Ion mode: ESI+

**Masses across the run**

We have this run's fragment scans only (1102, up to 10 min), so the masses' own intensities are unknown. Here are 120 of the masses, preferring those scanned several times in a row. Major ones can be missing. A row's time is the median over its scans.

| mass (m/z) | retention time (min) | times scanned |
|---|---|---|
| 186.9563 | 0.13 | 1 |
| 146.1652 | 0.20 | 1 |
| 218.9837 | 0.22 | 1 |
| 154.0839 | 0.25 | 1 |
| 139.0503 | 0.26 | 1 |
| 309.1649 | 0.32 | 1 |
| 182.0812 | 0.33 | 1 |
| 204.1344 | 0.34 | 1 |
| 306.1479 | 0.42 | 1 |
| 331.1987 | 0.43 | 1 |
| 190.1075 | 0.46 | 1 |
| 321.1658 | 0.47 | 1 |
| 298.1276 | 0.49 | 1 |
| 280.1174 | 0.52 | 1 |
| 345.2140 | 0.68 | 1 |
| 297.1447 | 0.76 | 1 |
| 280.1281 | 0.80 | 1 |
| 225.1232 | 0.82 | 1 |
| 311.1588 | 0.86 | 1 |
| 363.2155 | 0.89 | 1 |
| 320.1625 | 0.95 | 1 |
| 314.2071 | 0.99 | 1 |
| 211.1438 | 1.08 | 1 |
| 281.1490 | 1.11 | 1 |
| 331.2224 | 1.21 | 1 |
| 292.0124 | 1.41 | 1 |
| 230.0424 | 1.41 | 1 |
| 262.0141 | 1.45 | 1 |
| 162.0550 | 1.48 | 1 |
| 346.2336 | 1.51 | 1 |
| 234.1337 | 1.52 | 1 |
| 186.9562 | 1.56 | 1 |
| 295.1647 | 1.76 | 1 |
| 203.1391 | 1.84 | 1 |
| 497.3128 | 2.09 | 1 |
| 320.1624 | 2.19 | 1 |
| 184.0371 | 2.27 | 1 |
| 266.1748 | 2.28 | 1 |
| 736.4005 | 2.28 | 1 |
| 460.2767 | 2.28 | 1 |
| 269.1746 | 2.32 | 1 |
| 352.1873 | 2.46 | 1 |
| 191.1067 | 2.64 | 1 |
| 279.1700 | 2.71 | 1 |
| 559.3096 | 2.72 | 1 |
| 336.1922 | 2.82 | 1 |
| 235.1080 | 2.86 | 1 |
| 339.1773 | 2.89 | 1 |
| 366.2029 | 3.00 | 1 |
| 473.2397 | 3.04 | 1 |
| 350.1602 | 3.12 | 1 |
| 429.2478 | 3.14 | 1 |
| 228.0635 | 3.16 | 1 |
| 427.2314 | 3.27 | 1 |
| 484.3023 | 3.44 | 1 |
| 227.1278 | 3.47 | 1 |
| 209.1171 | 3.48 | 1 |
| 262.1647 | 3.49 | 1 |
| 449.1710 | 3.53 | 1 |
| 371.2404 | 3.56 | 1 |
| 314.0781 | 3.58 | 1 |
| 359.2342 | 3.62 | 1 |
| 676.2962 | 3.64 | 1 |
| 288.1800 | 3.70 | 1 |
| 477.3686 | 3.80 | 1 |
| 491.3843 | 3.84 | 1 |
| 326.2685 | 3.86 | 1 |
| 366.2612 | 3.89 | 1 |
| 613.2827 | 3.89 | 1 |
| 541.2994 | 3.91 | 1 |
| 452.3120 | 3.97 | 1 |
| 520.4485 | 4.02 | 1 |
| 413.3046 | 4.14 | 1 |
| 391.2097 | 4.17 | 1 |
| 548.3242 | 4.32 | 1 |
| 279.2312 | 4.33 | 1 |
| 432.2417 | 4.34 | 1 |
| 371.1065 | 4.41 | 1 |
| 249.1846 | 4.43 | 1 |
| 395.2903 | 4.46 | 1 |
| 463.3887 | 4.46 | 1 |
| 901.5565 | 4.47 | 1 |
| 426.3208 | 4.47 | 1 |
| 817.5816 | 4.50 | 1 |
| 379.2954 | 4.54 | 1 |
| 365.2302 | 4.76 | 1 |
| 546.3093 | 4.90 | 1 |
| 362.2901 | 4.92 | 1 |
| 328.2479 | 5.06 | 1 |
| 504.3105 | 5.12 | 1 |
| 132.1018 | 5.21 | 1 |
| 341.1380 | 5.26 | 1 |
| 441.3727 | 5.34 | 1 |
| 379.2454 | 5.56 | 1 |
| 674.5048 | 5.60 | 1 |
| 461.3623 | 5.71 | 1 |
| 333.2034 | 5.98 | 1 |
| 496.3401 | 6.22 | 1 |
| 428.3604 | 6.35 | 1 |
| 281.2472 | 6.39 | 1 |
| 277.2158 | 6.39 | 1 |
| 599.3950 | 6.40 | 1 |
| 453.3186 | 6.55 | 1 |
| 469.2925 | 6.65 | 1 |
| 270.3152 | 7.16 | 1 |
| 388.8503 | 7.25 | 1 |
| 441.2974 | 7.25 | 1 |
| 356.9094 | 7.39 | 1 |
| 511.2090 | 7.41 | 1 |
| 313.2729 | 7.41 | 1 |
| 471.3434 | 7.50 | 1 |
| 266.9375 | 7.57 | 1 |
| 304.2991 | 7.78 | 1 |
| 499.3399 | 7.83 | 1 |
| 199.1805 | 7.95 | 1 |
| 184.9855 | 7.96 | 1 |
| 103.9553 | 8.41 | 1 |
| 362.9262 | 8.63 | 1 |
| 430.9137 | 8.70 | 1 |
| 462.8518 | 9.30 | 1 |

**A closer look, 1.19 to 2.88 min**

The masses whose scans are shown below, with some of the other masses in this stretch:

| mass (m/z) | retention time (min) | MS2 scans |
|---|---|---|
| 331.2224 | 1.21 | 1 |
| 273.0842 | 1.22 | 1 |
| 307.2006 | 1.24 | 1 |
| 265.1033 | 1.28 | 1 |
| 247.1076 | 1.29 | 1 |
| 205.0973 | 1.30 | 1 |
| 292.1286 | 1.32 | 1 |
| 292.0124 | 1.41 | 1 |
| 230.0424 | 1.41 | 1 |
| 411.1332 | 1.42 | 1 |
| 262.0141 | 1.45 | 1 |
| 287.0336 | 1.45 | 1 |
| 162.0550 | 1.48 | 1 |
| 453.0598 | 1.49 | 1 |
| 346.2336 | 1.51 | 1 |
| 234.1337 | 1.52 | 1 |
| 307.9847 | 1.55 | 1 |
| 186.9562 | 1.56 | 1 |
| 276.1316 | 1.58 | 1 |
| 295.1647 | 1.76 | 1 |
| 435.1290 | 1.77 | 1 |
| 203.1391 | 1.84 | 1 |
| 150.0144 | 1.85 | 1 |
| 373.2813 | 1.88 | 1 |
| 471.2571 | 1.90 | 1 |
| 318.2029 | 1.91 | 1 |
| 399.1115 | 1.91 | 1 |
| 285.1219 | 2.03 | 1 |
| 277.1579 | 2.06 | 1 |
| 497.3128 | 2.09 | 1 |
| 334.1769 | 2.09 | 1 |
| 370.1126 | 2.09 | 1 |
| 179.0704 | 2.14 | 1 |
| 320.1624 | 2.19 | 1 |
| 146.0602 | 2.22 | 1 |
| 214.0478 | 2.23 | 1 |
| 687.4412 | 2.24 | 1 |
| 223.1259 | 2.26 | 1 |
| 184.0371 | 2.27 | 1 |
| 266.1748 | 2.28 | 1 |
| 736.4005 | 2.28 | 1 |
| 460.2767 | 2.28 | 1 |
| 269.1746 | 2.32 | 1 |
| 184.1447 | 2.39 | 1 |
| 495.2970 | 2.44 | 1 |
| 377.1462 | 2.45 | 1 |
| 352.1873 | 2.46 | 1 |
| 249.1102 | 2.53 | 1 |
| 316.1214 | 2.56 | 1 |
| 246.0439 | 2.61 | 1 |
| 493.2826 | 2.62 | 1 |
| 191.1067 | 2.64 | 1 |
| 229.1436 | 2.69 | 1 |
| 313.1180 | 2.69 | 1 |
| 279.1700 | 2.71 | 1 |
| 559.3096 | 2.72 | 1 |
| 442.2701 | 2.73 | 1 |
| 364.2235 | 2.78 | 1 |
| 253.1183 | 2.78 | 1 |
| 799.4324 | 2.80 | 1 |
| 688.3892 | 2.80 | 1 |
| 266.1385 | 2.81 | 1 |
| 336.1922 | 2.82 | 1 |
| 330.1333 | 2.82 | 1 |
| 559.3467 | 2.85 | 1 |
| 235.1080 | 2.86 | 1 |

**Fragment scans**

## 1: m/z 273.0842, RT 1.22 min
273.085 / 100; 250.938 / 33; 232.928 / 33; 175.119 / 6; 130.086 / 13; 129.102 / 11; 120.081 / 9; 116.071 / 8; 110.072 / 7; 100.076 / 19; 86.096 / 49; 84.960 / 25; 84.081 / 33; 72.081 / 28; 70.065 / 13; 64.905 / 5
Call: Composition C12H14N2NaO4+; not identified further. Another ion of the same compound would help confirm this.

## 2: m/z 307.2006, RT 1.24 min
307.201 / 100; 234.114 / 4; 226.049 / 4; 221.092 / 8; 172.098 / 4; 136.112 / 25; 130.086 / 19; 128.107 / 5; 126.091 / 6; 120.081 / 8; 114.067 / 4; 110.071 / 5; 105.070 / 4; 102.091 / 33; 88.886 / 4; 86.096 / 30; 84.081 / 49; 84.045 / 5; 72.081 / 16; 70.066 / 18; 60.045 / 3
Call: Fragment formulas: 102.091 C5H12NO+, 84.081 C5H10N+. Likely formula C17H26N2O3 ([M+H]+, ion C17H27N2O3+).
Ranked candidates for C17H26N2O3 [M+H]+:
- CC(=O)NC(CCCCNCCCc1ccccc1)C(=O)O (in silico) (15%)
- something else (85%)

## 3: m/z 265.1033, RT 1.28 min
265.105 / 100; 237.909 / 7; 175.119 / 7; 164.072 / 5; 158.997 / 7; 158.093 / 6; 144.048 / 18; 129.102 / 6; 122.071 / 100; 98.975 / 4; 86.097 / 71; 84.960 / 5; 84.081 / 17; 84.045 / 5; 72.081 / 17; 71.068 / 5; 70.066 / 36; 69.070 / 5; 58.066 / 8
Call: By mass alone: 129.102 C6H13N2O+, 122.071 C6H8N3+, 72.081 C4H10N+, 70.066 C4H8N+, 58.066 C3H8N+.

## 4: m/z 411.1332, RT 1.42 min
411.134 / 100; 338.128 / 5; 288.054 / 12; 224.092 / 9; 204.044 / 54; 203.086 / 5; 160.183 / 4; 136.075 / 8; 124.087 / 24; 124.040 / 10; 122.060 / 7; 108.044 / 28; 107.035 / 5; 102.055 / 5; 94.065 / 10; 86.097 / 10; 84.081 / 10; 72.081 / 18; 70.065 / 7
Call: Fragments: 288.054 C11H14NO6S+, 124.087 C6H10N3+, 124.040 C6H6NO2+, 108.044 C6H6NO+, 84.081 C5H10N+, 72.081 C4H10N+. Likely formula C17H22N4O6S ([M+H]+, ion C17H23N4O6S+).

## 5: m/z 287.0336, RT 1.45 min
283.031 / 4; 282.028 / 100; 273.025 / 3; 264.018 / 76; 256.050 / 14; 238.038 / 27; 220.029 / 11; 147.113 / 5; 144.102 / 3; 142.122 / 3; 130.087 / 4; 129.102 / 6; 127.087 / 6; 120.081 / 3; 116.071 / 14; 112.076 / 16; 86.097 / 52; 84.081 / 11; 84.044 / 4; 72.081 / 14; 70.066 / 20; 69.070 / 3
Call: By mass alone: 86.097 C5H12N+, 84.081 C5H10N+, 72.081 C4H10N+, 70.066 C4H8N+.

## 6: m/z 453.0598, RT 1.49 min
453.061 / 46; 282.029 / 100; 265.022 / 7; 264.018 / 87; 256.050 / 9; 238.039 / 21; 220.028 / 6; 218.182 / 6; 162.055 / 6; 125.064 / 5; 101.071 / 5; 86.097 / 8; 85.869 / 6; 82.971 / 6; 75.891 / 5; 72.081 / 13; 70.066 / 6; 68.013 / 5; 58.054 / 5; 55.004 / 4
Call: By mass alone: 101.071 C4H9N2O+, 86.097 C5H12N+, 72.081 C4H10N+, 70.066 C4H8N+, 68.013 C3H2NO+.

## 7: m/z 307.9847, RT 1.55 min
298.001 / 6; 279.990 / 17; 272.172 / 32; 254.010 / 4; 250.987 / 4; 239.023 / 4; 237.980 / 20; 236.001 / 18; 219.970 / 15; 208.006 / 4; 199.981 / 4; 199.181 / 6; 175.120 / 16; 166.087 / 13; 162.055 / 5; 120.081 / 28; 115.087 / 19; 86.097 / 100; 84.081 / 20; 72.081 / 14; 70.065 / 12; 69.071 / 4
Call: Reads as iron adduct ion (FeC11H10NO6+). A better scan would help confirm this.

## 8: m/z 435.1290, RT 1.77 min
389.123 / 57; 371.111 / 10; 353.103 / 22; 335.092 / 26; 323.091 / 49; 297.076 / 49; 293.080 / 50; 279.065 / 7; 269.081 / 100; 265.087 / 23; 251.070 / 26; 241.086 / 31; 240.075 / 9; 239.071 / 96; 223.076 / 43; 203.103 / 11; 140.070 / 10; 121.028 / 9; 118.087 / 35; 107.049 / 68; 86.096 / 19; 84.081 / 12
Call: Tentative formulas, best first: C22H19N4O6+, score 0.23. Neutral losses: CH2O2 to 389.123. By mass alone: 118.087 C5H12NO2+, 107.049 C7H7O+, 86.096 C5H12N+, 84.081 C5H10N+.

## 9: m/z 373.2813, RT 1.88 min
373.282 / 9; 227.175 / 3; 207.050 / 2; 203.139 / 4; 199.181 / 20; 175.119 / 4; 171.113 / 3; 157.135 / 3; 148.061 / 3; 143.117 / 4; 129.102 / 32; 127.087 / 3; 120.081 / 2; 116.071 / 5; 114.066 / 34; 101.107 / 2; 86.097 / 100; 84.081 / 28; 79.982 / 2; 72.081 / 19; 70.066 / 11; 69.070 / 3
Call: Fragments: 129.102 C6H13N2O+, 114.066 C4H8N3O+, 86.097 C5H12N+, 84.081 C5H10N+. Tentatively Ile-Lys-Leu, CCC(C)C(N)C(=O)NC(CCCCN)C(=O)NC(CC(C)C)C(=O)O or a related isomer (C18H36N4O4, [M+H]+). Likely class: Polypeptides.

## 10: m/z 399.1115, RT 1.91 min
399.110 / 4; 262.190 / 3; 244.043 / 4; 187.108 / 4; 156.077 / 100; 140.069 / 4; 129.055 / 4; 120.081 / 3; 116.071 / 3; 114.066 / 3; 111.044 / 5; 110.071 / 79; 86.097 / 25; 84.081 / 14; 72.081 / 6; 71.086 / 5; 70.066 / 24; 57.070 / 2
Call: Tentative formulas, best first: C19H19N4O4S+, score 0.62. Top candidate: [M+H]+ of C19H18N4O4S. Assuming C19H19N4O4S+: fragments: 156.077 C6H10N3O2+, 110.071 C5H8N3+, 86.097 C5H12N+.

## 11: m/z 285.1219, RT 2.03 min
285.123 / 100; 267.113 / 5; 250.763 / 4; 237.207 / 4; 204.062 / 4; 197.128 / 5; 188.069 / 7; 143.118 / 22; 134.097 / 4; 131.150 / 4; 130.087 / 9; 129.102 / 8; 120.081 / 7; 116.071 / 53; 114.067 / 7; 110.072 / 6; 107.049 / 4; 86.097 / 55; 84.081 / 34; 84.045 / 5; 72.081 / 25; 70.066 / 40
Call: Tentative formulas, best first: C16H17N2O3+, score 0.50. Top candidate: [M+H]+ of C16H16N2O3. Assuming C16H17N2O3+: fragment formulas: 130.087 C6H12NO2+, 120.081 C8H10N+, 116.071 C5H10NO2+, 84.081 C5H10N+, 72.081 C4H10N+, 70.066 C4H8N+.

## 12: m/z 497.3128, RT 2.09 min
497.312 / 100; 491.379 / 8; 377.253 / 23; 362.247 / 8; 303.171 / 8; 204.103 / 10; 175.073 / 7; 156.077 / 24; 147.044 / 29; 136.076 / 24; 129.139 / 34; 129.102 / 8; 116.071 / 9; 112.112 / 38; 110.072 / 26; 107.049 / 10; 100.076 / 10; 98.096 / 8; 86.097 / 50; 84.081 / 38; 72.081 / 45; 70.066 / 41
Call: Likely formula C28H40N4O4 ([M+H]+, ion C28H41N4O4+). A better scan would help confirm this.
Ranked candidates for C28H40N4O4 [M+H]+:
- O=C1CC(c2ccc(O)cc2)NCCCNCCCCN(C(=O)CCc2ccc(O)cc2)CCCN1 (in silico) (16%)
- something else (84%)

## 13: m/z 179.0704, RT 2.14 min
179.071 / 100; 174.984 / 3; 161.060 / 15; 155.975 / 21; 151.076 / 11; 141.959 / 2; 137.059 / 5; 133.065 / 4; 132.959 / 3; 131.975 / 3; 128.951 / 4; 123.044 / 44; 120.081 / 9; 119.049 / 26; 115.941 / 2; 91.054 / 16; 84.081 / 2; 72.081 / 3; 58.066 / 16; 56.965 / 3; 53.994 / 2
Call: Neutral losses: H2O to 161.060, CO to 151.076, C2H2O to 137.059, C2H4O2 to 119.049. By mass alone: 123.044 C7H7O2+, 91.054 C7H7+, 72.081 C4H10N+, 58.066 C3H8N+.

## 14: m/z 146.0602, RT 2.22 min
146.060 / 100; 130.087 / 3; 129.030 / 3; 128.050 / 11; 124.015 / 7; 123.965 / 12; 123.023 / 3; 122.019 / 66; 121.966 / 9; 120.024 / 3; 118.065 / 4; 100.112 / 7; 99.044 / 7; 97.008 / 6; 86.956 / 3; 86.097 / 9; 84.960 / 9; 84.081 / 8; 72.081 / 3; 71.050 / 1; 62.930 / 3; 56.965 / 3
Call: Assigned ions: 128.050 C9H6N+, 118.065 C8H8N+. Ion formula probably C9H8NO+.

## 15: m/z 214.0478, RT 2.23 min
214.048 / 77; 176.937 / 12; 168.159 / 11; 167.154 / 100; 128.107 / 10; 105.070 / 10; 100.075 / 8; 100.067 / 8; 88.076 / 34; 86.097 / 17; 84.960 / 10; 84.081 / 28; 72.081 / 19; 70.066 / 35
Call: By mass alone: 105.070 C8H9+, 88.076 C4H10NO+, 72.081 C4H10N+, 70.066 C4H8N+.

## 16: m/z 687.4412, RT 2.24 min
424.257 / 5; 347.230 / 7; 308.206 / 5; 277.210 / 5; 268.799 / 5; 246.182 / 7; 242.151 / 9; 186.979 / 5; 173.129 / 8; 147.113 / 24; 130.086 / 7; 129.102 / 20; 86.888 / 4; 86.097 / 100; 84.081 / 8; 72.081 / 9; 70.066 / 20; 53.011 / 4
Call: Fragment formulas: 147.113 C6H15N2O2+, 129.102 C6H13N2O+, 86.097 C5H12N+, 70.066 C4H8N+. Likely formula C31H58N8O9 ([M+H]+, ion C31H59N8O9+).
Ranked candidates for C31H58N8O9 [M+H]+:
- CCC(C)C(N)C(=O)NC(CCC(N)=O)C(=O)NC(C(=O)NC(C(=O)NC(C(=O)NC(CCCCN)C(=O)O)C(C)C)C(C)O)C(C)C (in silico) (10%)
- something else (90%)

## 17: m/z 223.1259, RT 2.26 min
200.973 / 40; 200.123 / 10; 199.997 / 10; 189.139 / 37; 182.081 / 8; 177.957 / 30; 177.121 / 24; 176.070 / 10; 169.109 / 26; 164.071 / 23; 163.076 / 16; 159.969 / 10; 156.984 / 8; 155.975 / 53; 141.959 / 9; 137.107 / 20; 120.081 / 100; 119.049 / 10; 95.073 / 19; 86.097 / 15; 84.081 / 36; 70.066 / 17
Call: Neutral losses: H2S to 189.139, CH2O2 to 177.121. By mass alone: 137.107 C8H13N2+, 120.081 C8H10N+, 86.097 C5H12N+, 84.081 C5H10N+, 70.066 C4H8N+.

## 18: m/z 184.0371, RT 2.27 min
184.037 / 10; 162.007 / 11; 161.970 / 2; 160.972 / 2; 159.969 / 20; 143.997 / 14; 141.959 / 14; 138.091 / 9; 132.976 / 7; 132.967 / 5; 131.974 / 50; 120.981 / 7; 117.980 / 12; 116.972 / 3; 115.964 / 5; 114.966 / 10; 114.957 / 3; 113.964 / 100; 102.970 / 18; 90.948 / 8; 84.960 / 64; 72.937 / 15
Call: Reads as inorganic or metal-containing ion.

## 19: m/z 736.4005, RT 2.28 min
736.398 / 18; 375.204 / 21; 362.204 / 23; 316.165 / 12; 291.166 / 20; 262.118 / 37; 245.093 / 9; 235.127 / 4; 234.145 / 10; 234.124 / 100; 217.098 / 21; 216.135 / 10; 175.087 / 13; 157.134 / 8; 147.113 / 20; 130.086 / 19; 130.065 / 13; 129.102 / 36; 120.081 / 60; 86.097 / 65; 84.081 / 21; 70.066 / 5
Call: Assigned ions: 262.118 C13H16N3O3+, 234.124 C12H16N3O2+, 217.098 C12H13N2O2+, 129.102 C6H13N2O+, 120.081 C8H10N+, 86.097 C5H12N+. Ion formula probably C33H54N9O10+.

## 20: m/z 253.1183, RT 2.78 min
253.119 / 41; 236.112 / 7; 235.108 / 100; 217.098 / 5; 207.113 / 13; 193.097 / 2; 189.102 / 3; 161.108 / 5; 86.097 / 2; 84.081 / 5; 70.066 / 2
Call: Fragments: 235.108 C12H15N2O3+, 207.113 C11H15N2O2+. Likely formula C12H16N2O4 ([M+H]+, ion C12H17N2O4+).
Ranked candidates for C12H16N2O4 [M+H]+:
- 3-ethyl-2,5-pyrazinedipropanoic acid, CCc1nc(CCC(=O)O)cnc1CCC(=O)O (32%)
- Cc1nc(CCC(=O)O)c(C)nc1CCC(=O)O (13%)
- OCC1Cc2nc3c(nc2CO1)C(CO)OCC3 (5%)
- something else (50%)

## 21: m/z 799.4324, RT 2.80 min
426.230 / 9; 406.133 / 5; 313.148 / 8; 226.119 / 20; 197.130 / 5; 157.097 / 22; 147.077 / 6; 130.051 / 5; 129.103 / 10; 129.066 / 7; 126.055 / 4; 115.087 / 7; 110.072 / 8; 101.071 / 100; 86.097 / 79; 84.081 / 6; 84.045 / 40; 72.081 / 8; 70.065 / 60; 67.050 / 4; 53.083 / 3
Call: Assigned product ions: 101.071 C4H9N2O+, 86.097 C5H12N+, 70.065 C4H8N+. Likely formula C34H58N10O12 ([M+H]+, ion C34H59N10O12+).

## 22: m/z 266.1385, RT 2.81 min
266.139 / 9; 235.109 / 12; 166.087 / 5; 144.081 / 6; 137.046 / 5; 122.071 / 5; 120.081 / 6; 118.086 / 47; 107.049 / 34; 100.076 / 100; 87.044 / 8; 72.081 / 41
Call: Peaks explained: 118.086 C5H12NO2+, 100.076 C5H10NO+, 72.081 C4H10N+. Composition C14H20NO4+; not identified further.

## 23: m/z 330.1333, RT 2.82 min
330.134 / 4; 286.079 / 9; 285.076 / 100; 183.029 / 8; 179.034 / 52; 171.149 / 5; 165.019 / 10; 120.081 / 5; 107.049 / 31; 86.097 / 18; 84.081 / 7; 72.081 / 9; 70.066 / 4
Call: Likely formula C18H19NO5 ([M+H]+, ion C18H20NO5+).
Ranked candidates for C18H19NO5 [M+H]+:
- CN(C)Cc1c(O)cc2c(c1O)C(=O)C(c1ccc(O)cc1)CO2 (in silico) (7%)
- CN(C)Cc1c(O)cc2c(c1O)C(=O)CC(c1ccc(O)cc1)O2 (in silico) (4%)
- something else (89%)

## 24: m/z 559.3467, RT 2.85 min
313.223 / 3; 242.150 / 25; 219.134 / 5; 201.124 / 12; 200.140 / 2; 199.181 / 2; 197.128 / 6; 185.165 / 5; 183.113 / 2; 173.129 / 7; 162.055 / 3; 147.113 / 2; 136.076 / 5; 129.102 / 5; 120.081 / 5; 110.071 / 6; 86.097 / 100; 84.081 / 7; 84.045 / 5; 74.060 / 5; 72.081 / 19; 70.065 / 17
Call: Fragments: 242.150 C11H20N3O3+, 86.097 C5H12N+, 72.081 C4H10N+. Composition C25H47N6O8+; not identified further.

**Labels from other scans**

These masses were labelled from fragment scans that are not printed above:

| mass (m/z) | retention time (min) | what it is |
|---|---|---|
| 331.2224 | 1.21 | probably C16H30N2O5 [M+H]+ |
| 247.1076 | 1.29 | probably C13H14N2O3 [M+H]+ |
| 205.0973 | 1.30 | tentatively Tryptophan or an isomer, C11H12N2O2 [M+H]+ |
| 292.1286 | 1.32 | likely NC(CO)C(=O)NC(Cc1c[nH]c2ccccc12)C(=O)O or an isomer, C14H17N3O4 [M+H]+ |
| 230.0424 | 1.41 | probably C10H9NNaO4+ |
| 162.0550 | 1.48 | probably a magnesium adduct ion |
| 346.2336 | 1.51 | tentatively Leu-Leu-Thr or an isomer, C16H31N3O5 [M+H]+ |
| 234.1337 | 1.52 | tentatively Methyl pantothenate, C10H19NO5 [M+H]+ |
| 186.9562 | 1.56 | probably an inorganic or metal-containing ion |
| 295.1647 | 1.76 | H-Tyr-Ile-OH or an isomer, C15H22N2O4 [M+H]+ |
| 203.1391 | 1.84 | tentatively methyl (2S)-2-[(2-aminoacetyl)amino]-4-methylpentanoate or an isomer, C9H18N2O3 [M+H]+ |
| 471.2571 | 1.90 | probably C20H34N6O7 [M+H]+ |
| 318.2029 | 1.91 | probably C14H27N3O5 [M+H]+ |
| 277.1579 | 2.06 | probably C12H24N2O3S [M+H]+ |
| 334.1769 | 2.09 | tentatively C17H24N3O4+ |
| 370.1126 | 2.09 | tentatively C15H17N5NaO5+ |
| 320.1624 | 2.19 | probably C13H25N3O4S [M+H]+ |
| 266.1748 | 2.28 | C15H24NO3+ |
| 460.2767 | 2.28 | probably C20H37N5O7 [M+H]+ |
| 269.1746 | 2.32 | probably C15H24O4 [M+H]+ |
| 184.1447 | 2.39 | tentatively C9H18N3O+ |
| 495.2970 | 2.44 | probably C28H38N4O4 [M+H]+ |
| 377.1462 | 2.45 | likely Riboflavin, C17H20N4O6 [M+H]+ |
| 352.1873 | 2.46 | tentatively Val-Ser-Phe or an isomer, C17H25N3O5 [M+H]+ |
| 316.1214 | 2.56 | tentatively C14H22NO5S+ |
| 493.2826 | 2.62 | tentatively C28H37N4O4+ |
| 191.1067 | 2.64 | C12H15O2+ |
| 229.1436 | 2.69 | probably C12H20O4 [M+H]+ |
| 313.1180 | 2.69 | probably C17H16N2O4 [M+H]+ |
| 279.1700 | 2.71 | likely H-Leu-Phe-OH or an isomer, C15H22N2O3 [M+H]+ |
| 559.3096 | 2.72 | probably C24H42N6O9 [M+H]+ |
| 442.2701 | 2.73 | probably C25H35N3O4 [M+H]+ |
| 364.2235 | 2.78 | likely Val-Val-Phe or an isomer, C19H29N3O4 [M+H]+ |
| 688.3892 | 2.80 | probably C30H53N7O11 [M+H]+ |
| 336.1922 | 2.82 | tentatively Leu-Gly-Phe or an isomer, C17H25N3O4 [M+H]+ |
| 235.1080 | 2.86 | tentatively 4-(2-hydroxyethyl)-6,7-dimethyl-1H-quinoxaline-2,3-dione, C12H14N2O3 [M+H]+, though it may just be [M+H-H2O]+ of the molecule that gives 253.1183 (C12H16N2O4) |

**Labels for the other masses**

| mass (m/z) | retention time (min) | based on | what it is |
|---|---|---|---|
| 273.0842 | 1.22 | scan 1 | probably C12H14N2NaO4+ |
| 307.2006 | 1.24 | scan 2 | probably C17H26N2O3 [M+H]+ |
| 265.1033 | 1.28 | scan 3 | unknown |
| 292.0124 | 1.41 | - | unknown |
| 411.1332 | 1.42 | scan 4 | probably C17H22N4O6S [M+H]+ |
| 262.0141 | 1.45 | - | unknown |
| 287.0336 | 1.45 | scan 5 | unknown |
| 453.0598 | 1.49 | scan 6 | unknown |
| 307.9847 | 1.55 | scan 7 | probably an iron adduct ion |
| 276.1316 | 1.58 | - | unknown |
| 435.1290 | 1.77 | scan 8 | unknown |
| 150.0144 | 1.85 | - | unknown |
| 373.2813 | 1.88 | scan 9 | tentatively Ile-Lys-Leu or an isomer, C18H36N4O4 [M+H]+ |
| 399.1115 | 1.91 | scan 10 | unknown |
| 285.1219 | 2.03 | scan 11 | unknown |
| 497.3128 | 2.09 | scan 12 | probably C28H40N4O4 [M+H]+ |
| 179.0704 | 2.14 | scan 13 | unknown |
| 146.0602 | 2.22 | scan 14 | tentatively C9H8NO+ |
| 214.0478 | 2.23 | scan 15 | unknown |
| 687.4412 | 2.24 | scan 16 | probably C31H58N8O9 [M+H]+ |
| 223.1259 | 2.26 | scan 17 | unknown |
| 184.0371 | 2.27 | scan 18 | probably an inorganic or metal-containing ion |
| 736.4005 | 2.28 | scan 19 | tentatively C33H54N9O10+ |
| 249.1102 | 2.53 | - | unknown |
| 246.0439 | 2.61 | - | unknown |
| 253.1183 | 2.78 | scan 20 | probably C12H16N2O4 [M+H]+ |
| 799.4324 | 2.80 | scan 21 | probably C34H58N10O12 [M+H]+ |
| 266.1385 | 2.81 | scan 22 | C14H20NO4+ |
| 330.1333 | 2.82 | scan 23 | probably C18H19NO5 [M+H]+ |
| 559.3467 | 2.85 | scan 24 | C25H47N6O8+ |